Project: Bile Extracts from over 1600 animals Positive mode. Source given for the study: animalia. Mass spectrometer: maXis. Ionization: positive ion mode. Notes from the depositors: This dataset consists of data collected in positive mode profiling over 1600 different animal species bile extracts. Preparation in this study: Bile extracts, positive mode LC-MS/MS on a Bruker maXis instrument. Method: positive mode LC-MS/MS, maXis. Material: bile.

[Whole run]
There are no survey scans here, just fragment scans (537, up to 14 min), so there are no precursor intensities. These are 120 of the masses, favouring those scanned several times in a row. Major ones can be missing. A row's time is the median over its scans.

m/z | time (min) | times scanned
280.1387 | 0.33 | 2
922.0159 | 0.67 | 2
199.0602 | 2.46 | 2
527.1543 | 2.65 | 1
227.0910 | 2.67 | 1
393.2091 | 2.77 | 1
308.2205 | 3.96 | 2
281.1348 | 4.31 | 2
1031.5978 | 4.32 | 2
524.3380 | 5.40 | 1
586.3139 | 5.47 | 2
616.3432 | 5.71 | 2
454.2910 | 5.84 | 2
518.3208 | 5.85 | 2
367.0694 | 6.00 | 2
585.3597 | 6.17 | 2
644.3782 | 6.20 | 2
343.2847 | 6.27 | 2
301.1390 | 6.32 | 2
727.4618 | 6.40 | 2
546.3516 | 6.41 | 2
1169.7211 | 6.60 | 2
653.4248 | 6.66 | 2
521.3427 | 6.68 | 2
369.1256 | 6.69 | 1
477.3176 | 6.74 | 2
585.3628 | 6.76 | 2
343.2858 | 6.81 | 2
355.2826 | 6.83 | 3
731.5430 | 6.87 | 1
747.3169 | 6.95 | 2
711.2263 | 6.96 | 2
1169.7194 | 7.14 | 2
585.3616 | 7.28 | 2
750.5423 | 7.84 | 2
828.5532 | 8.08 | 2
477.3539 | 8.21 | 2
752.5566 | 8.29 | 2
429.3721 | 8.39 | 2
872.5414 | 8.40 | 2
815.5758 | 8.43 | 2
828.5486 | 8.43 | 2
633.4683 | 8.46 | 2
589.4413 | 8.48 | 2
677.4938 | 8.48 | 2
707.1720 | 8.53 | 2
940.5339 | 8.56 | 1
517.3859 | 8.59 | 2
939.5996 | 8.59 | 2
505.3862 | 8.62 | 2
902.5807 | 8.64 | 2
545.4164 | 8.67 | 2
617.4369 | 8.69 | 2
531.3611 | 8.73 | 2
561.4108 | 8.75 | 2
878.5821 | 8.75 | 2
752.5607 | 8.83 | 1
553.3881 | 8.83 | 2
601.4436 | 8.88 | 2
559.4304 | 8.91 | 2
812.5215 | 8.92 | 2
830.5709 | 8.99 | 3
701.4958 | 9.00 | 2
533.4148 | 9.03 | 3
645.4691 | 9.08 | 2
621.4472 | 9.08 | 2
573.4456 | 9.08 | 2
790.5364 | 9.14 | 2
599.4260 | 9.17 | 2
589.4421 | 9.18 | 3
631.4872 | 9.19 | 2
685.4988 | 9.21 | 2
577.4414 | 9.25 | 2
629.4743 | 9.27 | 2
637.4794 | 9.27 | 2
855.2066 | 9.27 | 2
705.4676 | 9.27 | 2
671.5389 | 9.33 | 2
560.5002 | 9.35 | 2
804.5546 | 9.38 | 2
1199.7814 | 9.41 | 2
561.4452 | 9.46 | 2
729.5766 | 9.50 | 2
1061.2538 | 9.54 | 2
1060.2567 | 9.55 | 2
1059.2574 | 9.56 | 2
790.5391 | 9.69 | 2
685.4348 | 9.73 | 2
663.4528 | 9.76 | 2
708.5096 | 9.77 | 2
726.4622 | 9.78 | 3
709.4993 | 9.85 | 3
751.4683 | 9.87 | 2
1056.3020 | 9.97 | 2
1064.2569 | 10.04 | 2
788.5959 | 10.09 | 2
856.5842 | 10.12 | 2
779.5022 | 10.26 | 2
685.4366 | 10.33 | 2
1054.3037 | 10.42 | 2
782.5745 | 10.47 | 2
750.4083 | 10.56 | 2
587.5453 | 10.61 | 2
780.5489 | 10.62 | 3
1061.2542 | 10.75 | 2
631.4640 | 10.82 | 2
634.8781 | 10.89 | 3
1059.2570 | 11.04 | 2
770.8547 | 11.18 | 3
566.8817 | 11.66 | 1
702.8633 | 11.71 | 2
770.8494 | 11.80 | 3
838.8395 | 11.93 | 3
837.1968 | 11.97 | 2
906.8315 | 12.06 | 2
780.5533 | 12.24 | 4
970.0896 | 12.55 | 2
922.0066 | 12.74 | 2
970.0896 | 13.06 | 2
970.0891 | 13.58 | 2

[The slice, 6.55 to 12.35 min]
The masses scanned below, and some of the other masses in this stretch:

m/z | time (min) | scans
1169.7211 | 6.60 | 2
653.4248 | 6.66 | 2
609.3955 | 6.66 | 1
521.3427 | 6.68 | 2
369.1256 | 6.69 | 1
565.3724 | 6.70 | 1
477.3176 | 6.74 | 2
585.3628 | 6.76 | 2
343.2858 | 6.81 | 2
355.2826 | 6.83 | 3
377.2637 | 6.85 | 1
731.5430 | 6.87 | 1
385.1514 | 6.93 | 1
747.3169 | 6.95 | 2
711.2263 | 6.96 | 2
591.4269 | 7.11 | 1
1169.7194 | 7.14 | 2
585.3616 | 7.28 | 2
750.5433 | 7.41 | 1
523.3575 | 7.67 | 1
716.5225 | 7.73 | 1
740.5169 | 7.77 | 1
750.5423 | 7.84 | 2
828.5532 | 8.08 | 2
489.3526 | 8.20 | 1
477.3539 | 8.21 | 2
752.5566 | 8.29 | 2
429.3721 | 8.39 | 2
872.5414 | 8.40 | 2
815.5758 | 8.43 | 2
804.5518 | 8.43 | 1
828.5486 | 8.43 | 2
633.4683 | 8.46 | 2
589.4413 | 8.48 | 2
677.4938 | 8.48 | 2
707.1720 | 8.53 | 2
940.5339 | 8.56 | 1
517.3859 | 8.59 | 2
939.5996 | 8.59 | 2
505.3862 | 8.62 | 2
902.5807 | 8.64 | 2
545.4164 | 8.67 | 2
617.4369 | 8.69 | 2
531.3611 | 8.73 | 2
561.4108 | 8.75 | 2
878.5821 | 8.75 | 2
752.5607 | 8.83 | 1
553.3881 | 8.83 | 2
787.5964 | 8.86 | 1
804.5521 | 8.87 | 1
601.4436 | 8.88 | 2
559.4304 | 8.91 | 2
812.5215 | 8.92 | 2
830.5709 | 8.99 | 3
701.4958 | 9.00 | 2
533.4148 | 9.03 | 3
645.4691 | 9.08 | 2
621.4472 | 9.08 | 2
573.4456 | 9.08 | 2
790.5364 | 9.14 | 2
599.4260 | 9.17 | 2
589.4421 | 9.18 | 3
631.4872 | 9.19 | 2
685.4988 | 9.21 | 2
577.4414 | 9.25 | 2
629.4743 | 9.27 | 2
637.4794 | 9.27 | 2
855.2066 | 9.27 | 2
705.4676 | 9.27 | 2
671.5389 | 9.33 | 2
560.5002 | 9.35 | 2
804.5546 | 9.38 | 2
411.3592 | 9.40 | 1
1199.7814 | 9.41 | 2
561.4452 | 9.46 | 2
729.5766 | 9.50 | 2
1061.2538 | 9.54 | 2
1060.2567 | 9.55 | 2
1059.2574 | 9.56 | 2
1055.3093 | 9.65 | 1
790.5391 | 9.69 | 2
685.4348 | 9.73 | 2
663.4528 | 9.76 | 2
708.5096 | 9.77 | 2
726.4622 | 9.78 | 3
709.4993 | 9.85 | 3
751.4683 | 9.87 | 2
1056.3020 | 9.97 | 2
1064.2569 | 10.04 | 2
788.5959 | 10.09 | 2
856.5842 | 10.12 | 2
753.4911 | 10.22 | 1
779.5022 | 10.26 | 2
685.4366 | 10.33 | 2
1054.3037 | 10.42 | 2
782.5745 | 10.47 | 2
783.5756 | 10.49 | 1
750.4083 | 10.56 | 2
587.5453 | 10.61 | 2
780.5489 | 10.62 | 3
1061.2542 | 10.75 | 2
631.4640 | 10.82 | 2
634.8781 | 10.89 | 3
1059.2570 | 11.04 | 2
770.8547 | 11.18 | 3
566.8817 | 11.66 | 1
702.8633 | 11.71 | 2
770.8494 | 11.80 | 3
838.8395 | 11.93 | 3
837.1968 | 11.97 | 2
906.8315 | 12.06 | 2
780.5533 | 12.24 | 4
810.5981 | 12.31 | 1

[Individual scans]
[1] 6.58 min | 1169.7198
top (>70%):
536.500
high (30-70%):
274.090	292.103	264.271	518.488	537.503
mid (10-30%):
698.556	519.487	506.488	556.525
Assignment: Best ion formula, uncertain: C57H105N2O22+.
Fragment ions:
  m/z 698.556 C40H76NO8+
  m/z 518.488 C34H64NO2+
  m/z 506.488 C33H64NO2+
  m/z 292.103 C11H18NO8+
  m/z 274.090 C11H16NO7+
  m/z 264.271 C18H34N+

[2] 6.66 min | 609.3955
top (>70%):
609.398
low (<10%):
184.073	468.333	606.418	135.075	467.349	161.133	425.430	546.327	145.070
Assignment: Best ion formula, uncertain: C30H59NO9P+. What was isolated is the M+1 isotope of that ion.

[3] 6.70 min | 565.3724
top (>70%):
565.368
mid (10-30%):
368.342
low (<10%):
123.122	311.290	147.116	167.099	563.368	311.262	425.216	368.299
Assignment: Composition C30H54NaO8+; not identified further. Another ion of the same compound would help confirm this.

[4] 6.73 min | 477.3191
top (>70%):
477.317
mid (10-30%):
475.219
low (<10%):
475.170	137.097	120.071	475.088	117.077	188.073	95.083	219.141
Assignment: Composition C26H46NaO6+; not identified further. A better scan would help confirm this.

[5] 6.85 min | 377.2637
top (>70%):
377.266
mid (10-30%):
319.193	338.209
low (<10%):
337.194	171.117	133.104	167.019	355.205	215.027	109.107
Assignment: Composition C21H38NaO4+; not identified further. Another ion of the same compound would help confirm this.

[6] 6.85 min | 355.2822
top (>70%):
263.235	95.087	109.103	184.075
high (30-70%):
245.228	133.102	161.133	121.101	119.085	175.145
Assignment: Small ions: 121.101 C9H13+.

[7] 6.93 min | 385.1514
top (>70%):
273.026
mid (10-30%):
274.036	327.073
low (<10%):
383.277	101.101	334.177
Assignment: Likely 2-Ethylhexyl diphenyl phosphate, CCCCC(CC)COP(=O)(Oc1ccccc1)Oc1ccccc1 (C20H27O4P, [M+Na]+). Likely class: Organic phosphoric acids and derivatives.
Fragment ions:
  m/z 327.073 C16H17NaO4P+ (loss of C4H10)
  m/z 273.026 C12H11NaO4P+
Possible structures for C20H27O4P [M+Na]+ (probability):
  2-Ethylhexyl diphenyl phosphate, CCCCC(CC)COP(=O)(Oc1ccccc1)Oc1ccccc1, p=0.84
  something else, p=0.16

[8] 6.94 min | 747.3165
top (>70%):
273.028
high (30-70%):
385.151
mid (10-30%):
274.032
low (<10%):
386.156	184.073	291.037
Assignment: Appears at about the same time as scan 7, and the two masses fit one molecule, C20H27O4P, as [M+Na]+ there and [2M+Na]+ here. The ion is then C40H54NaO8P2+.

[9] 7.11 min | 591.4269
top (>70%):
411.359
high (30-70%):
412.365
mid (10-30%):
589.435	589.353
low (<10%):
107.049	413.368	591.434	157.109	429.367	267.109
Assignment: Ion C35H59O7+, likely [M+H]+ of C35H58O7; structure open.
Fragment ions:
  m/z 411.359 C29H47O+
  m/z 107.049 C7H7O+
Possible structures for C35H58O7 [M+H]+ (probability):
  CCC(CCC(C)C1CCC2C3C(=O)C=C4CC(OC5OC(CO)C(O)C(O)C5O)CCC4(C)C3CCC12C)C(C)C, p=0.47
  something else, p=0.53

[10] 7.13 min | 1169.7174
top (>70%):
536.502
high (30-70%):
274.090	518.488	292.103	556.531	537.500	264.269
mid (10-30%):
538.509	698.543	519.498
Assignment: Best ion formula, uncertain: C57H105N2O22+.
Fragment ions:
  m/z 698.543 C36H76NO11+
  m/z 518.488 C34H64NO2+
  m/z 292.103 C11H18NO8+
  m/z 274.090 C11H16NO7+
  m/z 264.269 C18H34N+

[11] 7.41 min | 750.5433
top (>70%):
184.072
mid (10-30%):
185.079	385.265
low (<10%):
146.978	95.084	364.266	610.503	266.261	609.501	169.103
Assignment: Best ion formula, uncertain: C43H77NO7P+. Likely class: Glycerophospholipids.
Fragment ions:
  m/z 609.501 C37H70O4P+
  m/z 185.079 C9H13O4+
  m/z 184.072 C5H15NO4P+
  m/z 95.084 C7H11+

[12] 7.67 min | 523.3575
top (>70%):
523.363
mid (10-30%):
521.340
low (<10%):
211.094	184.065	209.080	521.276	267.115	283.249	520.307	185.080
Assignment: Composition C28H52NaO7+; not identified further. A better scan would help confirm this.

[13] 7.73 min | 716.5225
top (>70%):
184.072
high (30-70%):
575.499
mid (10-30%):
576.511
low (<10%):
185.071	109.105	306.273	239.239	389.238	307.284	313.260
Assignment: Composition C39H75NO8P+; not identified further. A better scan would help confirm this.
Fragment ions:
  m/z 576.511 C33H71NO4P+
  m/z 575.499 C37H67O4+
  m/z 184.072 C5H15NO4P+

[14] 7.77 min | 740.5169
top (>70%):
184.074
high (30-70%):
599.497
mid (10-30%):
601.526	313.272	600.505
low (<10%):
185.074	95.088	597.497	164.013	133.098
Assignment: Composition C41H75NO8P+; not identified further. Likely class: Glycerophospholipids.
Fragment ions:
  m/z 597.497 C36H70O4P+
  m/z 313.272 C19H37O3+

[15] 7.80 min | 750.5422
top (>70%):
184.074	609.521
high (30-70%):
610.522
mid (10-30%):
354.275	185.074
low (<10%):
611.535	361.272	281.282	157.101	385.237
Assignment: Composition C43H77NO7P+; not identified further.
Fragment ions:
  m/z 361.272 C23H37O3+
  m/z 354.275 C17H41NO4P+
  m/z 281.282 C19H37O+
  m/z 157.101 C12H13+

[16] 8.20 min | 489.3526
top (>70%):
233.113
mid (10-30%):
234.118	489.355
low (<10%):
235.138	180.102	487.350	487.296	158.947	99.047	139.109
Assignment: Ion C28H50NaO5+, likely [M+Na]+ of C28H50O5; structure open.
Fragment ions:
  m/z 233.113 C12H18NaO3+
  m/z 139.109 C7H16NaO+

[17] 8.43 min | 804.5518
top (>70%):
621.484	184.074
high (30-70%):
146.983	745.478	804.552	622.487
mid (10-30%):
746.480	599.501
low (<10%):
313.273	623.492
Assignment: Composition C44H80NNaO8P+; not identified further.
Fragment ions:
  m/z 804.552 precursor
  m/z 745.478 C41H71NaO8P+ (loss of C3H9N)
  m/z 313.273 C19H37O3+

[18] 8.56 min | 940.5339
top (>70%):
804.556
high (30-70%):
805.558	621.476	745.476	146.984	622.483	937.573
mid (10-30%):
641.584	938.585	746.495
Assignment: Ion C47H84KNO13P+, likely [M+K]+ of C47H84NO13P; structure open. Another ion of the same compound would help confirm this.
Fragment ions:
  m/z 641.584 C43H77O3+

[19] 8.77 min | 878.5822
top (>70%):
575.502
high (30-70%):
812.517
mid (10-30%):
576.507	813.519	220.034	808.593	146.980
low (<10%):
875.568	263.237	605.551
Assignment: Best ion formula, uncertain: C45H85NO13P+. A better scan would help confirm this.
Fragment ions:
  m/z 605.551 C39H73O4+
  m/z 575.502 C37H67O4+
  m/z 263.237 C18H31O+

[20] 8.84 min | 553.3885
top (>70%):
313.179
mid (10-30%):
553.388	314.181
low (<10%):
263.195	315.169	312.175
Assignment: Best ion formula, uncertain: C30H58NaO5S+.
Fragment ions:
  m/z 553.388 precursor
  m/z 313.179 C15H30NaO3S+
Possible structures for C30H58O5S [M+Na]+ (probability):
  Didodecyl 3,3'-sulphinylbispropionate, CCCCCCCCCCCCOC(=O)CC[S+]([O-])CCC(=O)OCCCCCCCCCCCC, p=0.37
  something else, p=0.63

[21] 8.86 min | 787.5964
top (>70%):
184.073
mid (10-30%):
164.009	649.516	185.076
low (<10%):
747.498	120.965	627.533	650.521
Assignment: Best ion formula, uncertain: C44H85NO8P+. What was isolated is the M+1 isotope of that ion.

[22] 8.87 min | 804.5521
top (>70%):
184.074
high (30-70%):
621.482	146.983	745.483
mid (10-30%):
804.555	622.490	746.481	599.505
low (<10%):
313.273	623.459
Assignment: Composition C44H80NNaO8P+; not identified further.
Fragment ions:
  m/z 804.555 precursor
  m/z 745.483 C41H71NaO8P+ (loss of C3H9N)
  m/z 313.273 C19H37O3+

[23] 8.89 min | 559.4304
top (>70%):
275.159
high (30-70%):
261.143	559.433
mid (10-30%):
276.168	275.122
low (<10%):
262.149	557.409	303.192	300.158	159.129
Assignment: Best ion formula, uncertain: C33H60NaO5+.
Fragment ions:
  m/z 559.433 precursor
  m/z 303.192 C17H28NaO3+
  m/z 275.159 C15H24NaO3+
  m/z 275.122 C14H20NaO4+
  m/z 261.143 C14H22NaO3+

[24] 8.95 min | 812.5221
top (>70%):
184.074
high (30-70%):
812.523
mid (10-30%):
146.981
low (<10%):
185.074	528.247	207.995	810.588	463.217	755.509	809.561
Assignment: Best ion formula, uncertain: C47H75NO8P+. A better scan would help confirm this.
Fragment ions:
  m/z 812.523 precursor
  m/z 528.247 C29H39NO6P+

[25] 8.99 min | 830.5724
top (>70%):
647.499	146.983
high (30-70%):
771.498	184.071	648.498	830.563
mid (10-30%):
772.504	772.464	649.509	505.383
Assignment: Probably PC 38:5, C46H82NO8P, as [M+Na]+.
Fragment ions:
  m/z 830.563 precursor
  m/z 771.498 C43H73NaO8P+ (loss of C3H9N)
  m/z 146.983 C4H4O4P+

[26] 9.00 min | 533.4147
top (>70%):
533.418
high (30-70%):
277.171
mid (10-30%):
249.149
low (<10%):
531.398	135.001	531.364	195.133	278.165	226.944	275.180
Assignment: Best ion formula, uncertain: C31H58NaO5+. A better scan would help confirm this.

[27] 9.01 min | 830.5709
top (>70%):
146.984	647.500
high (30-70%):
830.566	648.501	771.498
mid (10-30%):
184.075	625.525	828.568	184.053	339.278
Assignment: Probably PC 38:5, C46H82NO8P, as [M+Na]+. A better scan would help confirm this.
Fragment ions:
  m/z 830.566 precursor
  m/z 771.498 C43H73NaO8P+ (loss of C3H9N)
  m/z 184.075 C12H10NO+
  m/z 146.984 C4H4O4P+

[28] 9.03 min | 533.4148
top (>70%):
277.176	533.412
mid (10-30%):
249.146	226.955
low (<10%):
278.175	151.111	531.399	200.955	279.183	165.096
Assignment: Best ion formula, uncertain: C31H58NaO5+. A better scan would help confirm this.
Fragment ions:
  m/z 533.412 precursor
  m/z 277.176 C15H26NaO3+
  m/z 151.111 C10H15O+

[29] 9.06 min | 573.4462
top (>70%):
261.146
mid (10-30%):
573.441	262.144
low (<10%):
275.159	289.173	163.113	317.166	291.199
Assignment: Best ion formula, uncertain: C34H62NaO5+. A better scan would help confirm this.
Fragment ions:
  m/z 573.441 precursor
  m/z 163.113 C11H15O+

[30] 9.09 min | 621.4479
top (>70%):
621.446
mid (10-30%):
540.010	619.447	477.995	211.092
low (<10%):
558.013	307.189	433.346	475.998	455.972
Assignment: Best ion formula, uncertain: C38H62NaO5+. Another ion of the same compound would help confirm this.

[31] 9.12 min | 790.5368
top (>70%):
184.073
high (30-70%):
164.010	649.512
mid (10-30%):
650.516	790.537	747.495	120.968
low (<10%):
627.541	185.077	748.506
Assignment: Composition C45H77NO8P+; not identified further. A better scan would help confirm this.
Fragment ions:
  m/z 790.537 precursor
  m/z 747.495 C43H72O8P+ (loss of C2H5N)
  m/z 184.073 C5H15NO4P+
  m/z 164.010 C4H7NO4P+
  m/z 120.968 C2H2O4P+

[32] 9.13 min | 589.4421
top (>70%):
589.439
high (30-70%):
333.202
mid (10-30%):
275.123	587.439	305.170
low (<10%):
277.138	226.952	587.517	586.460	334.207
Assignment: Best ion formula, uncertain: C34H62NaO6+. Another ion of the same compound would help confirm this.
Fragment ions:
  m/z 589.439 precursor
  m/z 333.202 C18H30NaO4+
  m/z 305.170 C16H26NaO4+
  m/z 277.138 C14H22NaO4+
  m/z 275.123 C14H20NaO4+

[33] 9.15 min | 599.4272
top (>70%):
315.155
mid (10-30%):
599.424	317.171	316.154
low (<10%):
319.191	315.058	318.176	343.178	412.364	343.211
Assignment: Best ion formula, uncertain: C35H60NaO6+. Another ion of the same compound would help confirm this.
Fragment ions:
  m/z 599.424 precursor
  m/z 319.191 C19H27O4+
  m/z 317.171 C17H26NaO4+
  m/z 315.155 C17H24NaO4+

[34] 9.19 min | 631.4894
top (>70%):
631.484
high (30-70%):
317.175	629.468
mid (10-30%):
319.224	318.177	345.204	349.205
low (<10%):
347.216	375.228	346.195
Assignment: Composition C37H68NaO6+; not identified further. A better scan would help confirm this.

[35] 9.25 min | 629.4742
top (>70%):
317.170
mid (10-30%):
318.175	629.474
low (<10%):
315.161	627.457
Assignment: Best ion formula, uncertain: C37H66NaO6+. A better scan would help confirm this.
Fragment ions:
  m/z 629.474 precursor
  m/z 317.170 C17H26NaO4+

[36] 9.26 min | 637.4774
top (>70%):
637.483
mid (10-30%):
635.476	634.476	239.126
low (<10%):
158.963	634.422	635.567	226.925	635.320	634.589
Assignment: Best ion formula, uncertain: C36H68NaO7+. What was isolated is the M+2 isotope of that ion.

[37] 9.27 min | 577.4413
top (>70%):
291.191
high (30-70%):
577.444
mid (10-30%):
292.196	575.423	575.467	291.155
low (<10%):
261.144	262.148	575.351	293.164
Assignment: Best ion formula, uncertain: C35H61O6+. A better scan would help confirm this. Much of the strong signal is not assigned to this ion.

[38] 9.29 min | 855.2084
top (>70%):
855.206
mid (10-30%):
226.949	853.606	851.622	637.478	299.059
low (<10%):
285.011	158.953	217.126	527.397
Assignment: Best ion formula, uncertain: C42H40NaO18+. A better scan would help confirm this.

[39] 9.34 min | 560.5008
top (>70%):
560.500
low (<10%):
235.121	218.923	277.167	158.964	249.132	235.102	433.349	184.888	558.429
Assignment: Best ion formula, uncertain: C36H66NO3+. A better scan would help confirm this.

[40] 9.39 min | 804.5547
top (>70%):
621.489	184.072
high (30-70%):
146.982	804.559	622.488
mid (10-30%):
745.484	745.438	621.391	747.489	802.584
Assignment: Probably PC 38:7, C46H78NO8P, as [M+H]+.
Fragment ions:
  m/z 804.559 precursor
  m/z 747.489 C43H72O8P+ (loss of C3H7N)
  m/z 745.484 C43H70O8P+ (loss of C3H9N)
  m/z 621.391 C35H58O7P+
  m/z 184.072 C5H15NO4P+
  m/z 146.982 C4H4O4P+

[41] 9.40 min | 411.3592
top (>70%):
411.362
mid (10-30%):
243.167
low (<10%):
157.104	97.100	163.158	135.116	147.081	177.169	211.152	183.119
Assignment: Best ion formula, uncertain: C29H47O+. A better scan would help confirm this.

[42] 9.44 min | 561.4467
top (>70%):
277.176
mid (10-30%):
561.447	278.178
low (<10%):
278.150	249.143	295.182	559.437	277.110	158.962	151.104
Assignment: Best ion formula, uncertain: C33H62NaO5+.
Fragment ions:
  m/z 561.447 precursor
  m/z 277.176 C15H26NaO3+

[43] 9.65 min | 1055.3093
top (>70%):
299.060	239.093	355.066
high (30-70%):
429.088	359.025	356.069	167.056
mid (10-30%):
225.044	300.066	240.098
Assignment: Reads as siloxane background ion.

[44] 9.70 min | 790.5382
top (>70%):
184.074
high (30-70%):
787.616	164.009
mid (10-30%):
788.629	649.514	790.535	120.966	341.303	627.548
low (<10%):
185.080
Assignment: Composition C45H77NO8P+; not identified further. A better scan would help confirm this.
Fragment ions:
  m/z 790.535 precursor
  m/z 341.303 C21H41O3+
  m/z 164.009 C4H7NO4P+

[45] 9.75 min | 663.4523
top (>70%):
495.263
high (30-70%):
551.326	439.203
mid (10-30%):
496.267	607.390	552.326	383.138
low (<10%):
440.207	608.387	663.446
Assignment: Putatively Tris(2,4-di-tert-butylphenyl)phosphate (C42H63O4P, [M+H]+): CC(C)(C)c1ccc(OP(=O)(Oc2ccc(C(C)(C)C)cc2C(C)(C)C)Oc2ccc(C(C)(C)C)cc2C(C)(C)C)c(C(C)(C)C)c1.
Fragment ions:
  m/z 663.446 precursor
  m/z 607.390 C38H56O4P+ (loss of C4H8)
  m/z 551.326 C34H48O4P+
  m/z 495.263 C30H40O4P+
  m/z 439.203 C26H32O4P+
  m/z 383.138 C22H24O4P+

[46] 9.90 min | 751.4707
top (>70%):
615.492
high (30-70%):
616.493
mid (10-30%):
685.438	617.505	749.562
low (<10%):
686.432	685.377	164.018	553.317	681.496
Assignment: Best ion formula, uncertain: C40H73KO8P+. Another ion of the same compound would help confirm this.
Fragment ions:
  m/z 617.505 C39H70O3P+

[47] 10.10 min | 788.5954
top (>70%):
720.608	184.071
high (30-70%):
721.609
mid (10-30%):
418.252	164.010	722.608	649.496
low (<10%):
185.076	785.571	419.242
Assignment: Best ion formula, uncertain: C44H85NO8P+. What was isolated is the M+2 isotope of that ion.

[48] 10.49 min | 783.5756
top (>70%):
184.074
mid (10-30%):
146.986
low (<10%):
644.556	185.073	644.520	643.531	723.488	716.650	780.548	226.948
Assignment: Best ion formula, uncertain: C42H82NNaO8P+. What was isolated is the M+1 isotope of that ion.

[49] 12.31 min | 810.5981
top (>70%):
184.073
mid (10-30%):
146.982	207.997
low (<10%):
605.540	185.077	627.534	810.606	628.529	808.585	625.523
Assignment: Composition C44H86NNaO8P+; not identified further.
Fragment ions:
  m/z 810.606 precursor
  m/z 628.529 C38H71NNaO4+
  m/z 207.997 C3H8NNaO6P+
  m/z 146.982 C2H5NaO4P+

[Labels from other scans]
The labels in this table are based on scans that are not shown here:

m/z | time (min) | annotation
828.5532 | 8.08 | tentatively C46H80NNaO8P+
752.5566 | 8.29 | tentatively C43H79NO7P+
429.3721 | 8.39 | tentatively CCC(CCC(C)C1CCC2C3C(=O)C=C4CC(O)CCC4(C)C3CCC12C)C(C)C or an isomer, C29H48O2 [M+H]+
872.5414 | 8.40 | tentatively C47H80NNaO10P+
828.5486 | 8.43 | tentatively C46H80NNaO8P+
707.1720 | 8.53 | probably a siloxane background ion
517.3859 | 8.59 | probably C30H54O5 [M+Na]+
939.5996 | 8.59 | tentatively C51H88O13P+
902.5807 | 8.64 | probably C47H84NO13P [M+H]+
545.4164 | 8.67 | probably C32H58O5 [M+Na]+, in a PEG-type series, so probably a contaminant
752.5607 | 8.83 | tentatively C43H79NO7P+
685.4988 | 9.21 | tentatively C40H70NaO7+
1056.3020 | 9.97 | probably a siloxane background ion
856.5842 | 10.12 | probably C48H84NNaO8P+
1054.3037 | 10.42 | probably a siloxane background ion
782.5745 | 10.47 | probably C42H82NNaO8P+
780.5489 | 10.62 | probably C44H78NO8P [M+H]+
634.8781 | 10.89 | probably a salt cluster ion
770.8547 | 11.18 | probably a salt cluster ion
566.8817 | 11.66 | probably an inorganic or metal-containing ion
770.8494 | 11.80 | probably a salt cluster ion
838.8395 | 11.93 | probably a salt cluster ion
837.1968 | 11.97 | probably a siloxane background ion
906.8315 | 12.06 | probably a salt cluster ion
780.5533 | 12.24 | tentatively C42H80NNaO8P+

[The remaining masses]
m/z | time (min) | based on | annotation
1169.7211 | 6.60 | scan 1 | tentatively C57H105N2O22+
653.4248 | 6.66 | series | probably a PEG-type polymer or detergent, one of a series 44.026 Da apart in neutral mass
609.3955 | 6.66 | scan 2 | perhaps an isotope peak of C30H59NO9P+, in a PEG-type series, so probably a contaminant
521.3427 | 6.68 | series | probably a PEG-type polymer or detergent, one of a series 44.026 Da apart in neutral mass
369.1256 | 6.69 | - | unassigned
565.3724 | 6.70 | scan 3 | probably C30H54NaO8+, in a PEG-type series, so probably a contaminant
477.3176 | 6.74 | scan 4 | probably C26H46NaO6+, in a PEG-type series, so probably a contaminant
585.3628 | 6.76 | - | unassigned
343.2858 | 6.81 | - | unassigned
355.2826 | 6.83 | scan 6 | unassigned
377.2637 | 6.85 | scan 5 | probably C21H38NaO4+
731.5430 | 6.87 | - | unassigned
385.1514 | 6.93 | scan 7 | likely 2-Ethylhexyl diphenyl phosphate, C20H27O4P [M+Na]+, usually a lab contaminant
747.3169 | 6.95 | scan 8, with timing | probably [2M+Na]+ of the molecule that gives 385.1514 (likely 2-Ethylhexyl diphenyl phosphate), usually a lab contaminant
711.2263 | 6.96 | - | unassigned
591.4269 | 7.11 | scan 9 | probably C35H58O7 [M+H]+
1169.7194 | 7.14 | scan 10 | tentatively C57H105N2O22+
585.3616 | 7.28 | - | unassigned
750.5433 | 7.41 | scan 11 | tentatively C43H77NO7P+
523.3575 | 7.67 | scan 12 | probably C28H52NaO7+
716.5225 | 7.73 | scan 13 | probably C39H75NO8P+
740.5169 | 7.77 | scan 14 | C41H75NO8P+
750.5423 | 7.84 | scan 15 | C43H77NO7P+
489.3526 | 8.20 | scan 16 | probably C28H50O5 [M+Na]+
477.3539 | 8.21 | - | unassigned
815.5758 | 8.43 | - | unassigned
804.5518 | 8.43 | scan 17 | C44H80NNaO8P+
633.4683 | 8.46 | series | probably a PEG-type polymer or detergent, one of a series 44.026 Da apart in neutral mass
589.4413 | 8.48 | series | probably a PEG-type polymer or detergent, one of a series 44.026 Da apart in neutral mass
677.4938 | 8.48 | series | probably a PEG-type polymer or detergent, one of a series 44.026 Da apart in neutral mass
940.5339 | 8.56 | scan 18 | probably C47H84NO13P [M+K]+
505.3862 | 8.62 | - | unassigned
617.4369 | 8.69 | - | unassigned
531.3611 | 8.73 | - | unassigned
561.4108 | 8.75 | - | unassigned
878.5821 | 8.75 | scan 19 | tentatively C45H85NO13P+
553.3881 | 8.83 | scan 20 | tentatively C30H58NaO5S+
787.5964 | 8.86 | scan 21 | perhaps an isotope peak of C44H85NO8P+
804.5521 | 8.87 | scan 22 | C44H80NNaO8P+
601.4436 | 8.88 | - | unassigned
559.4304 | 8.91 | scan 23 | tentatively C33H60NaO5+
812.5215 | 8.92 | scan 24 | tentatively C47H75NO8P+
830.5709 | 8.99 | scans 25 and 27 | likely PC 38:5, C46H82NO8P [M+Na]+
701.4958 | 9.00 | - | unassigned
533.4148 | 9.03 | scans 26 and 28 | tentatively C31H58NaO5+
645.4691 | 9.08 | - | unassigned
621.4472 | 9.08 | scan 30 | tentatively C38H62NaO5+
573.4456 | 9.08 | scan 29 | tentatively C34H62NaO5+
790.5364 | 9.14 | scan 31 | probably C45H77NO8P+
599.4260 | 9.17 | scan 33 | tentatively C35H60NaO6+
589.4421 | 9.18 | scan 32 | tentatively C34H62NaO6+
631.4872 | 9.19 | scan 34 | probably C37H68NaO6+
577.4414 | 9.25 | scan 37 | tentatively C35H61O6+ (the spectrum may be mixed)
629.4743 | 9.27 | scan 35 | tentatively C37H66NaO6+
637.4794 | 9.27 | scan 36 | perhaps an isotope peak of C36H68NaO7+
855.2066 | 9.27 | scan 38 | tentatively C42H40NaO18+
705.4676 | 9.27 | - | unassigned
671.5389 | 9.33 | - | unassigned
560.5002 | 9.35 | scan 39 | tentatively C36H66NO3+
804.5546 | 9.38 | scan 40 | likely PC 38:7, C46H78NO8P [M+H]+
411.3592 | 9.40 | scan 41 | tentatively C29H47O+
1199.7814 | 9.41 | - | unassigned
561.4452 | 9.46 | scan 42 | tentatively C33H62NaO5+
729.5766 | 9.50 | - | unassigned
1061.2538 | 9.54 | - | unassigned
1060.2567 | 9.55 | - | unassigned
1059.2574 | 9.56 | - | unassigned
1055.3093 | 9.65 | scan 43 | probably a siloxane background ion
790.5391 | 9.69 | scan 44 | probably C45H77NO8P+
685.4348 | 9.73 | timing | probably [M+Na]+ of the molecule that gives 663.4528 (putatively Tris(2,4-di-tert-butylphenyl)phosphate), usually a lab contaminant
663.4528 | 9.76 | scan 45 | putatively Tris(2,4-di-tert-butylphenyl)phosphate, C42H63O4P [M+H]+, usually a lab contaminant
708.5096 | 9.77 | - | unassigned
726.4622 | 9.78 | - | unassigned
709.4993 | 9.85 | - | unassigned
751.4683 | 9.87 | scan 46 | tentatively C40H73KO8P+
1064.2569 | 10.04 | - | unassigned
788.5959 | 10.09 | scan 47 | perhaps an isotope peak of C44H85NO8P+
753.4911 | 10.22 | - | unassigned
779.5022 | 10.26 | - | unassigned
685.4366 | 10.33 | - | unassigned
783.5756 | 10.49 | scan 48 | perhaps an isotope peak of C42H82NNaO8P+
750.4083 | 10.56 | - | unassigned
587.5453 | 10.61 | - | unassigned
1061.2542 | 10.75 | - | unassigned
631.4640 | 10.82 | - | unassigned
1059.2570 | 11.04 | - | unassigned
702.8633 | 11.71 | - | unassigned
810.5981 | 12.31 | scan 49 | C44H86NNaO8P+

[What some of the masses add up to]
- At 6.93 min, 2 masses probably come from one molecule, likely 2-Ethylhexyl diphenyl phosphate (C20H27O4P), usually a lab contaminant: 385.1514 [M+Na]+ and 747.3169 [2M+Na]+.
- At 9.76 min, 2 masses probably come from one molecule, putatively Tris(2,4-di-tert-butylphenyl)phosphate (C42H63O4P), usually a lab contaminant: 663.4528 [M+H]+ and 685.4348 [M+Na]+.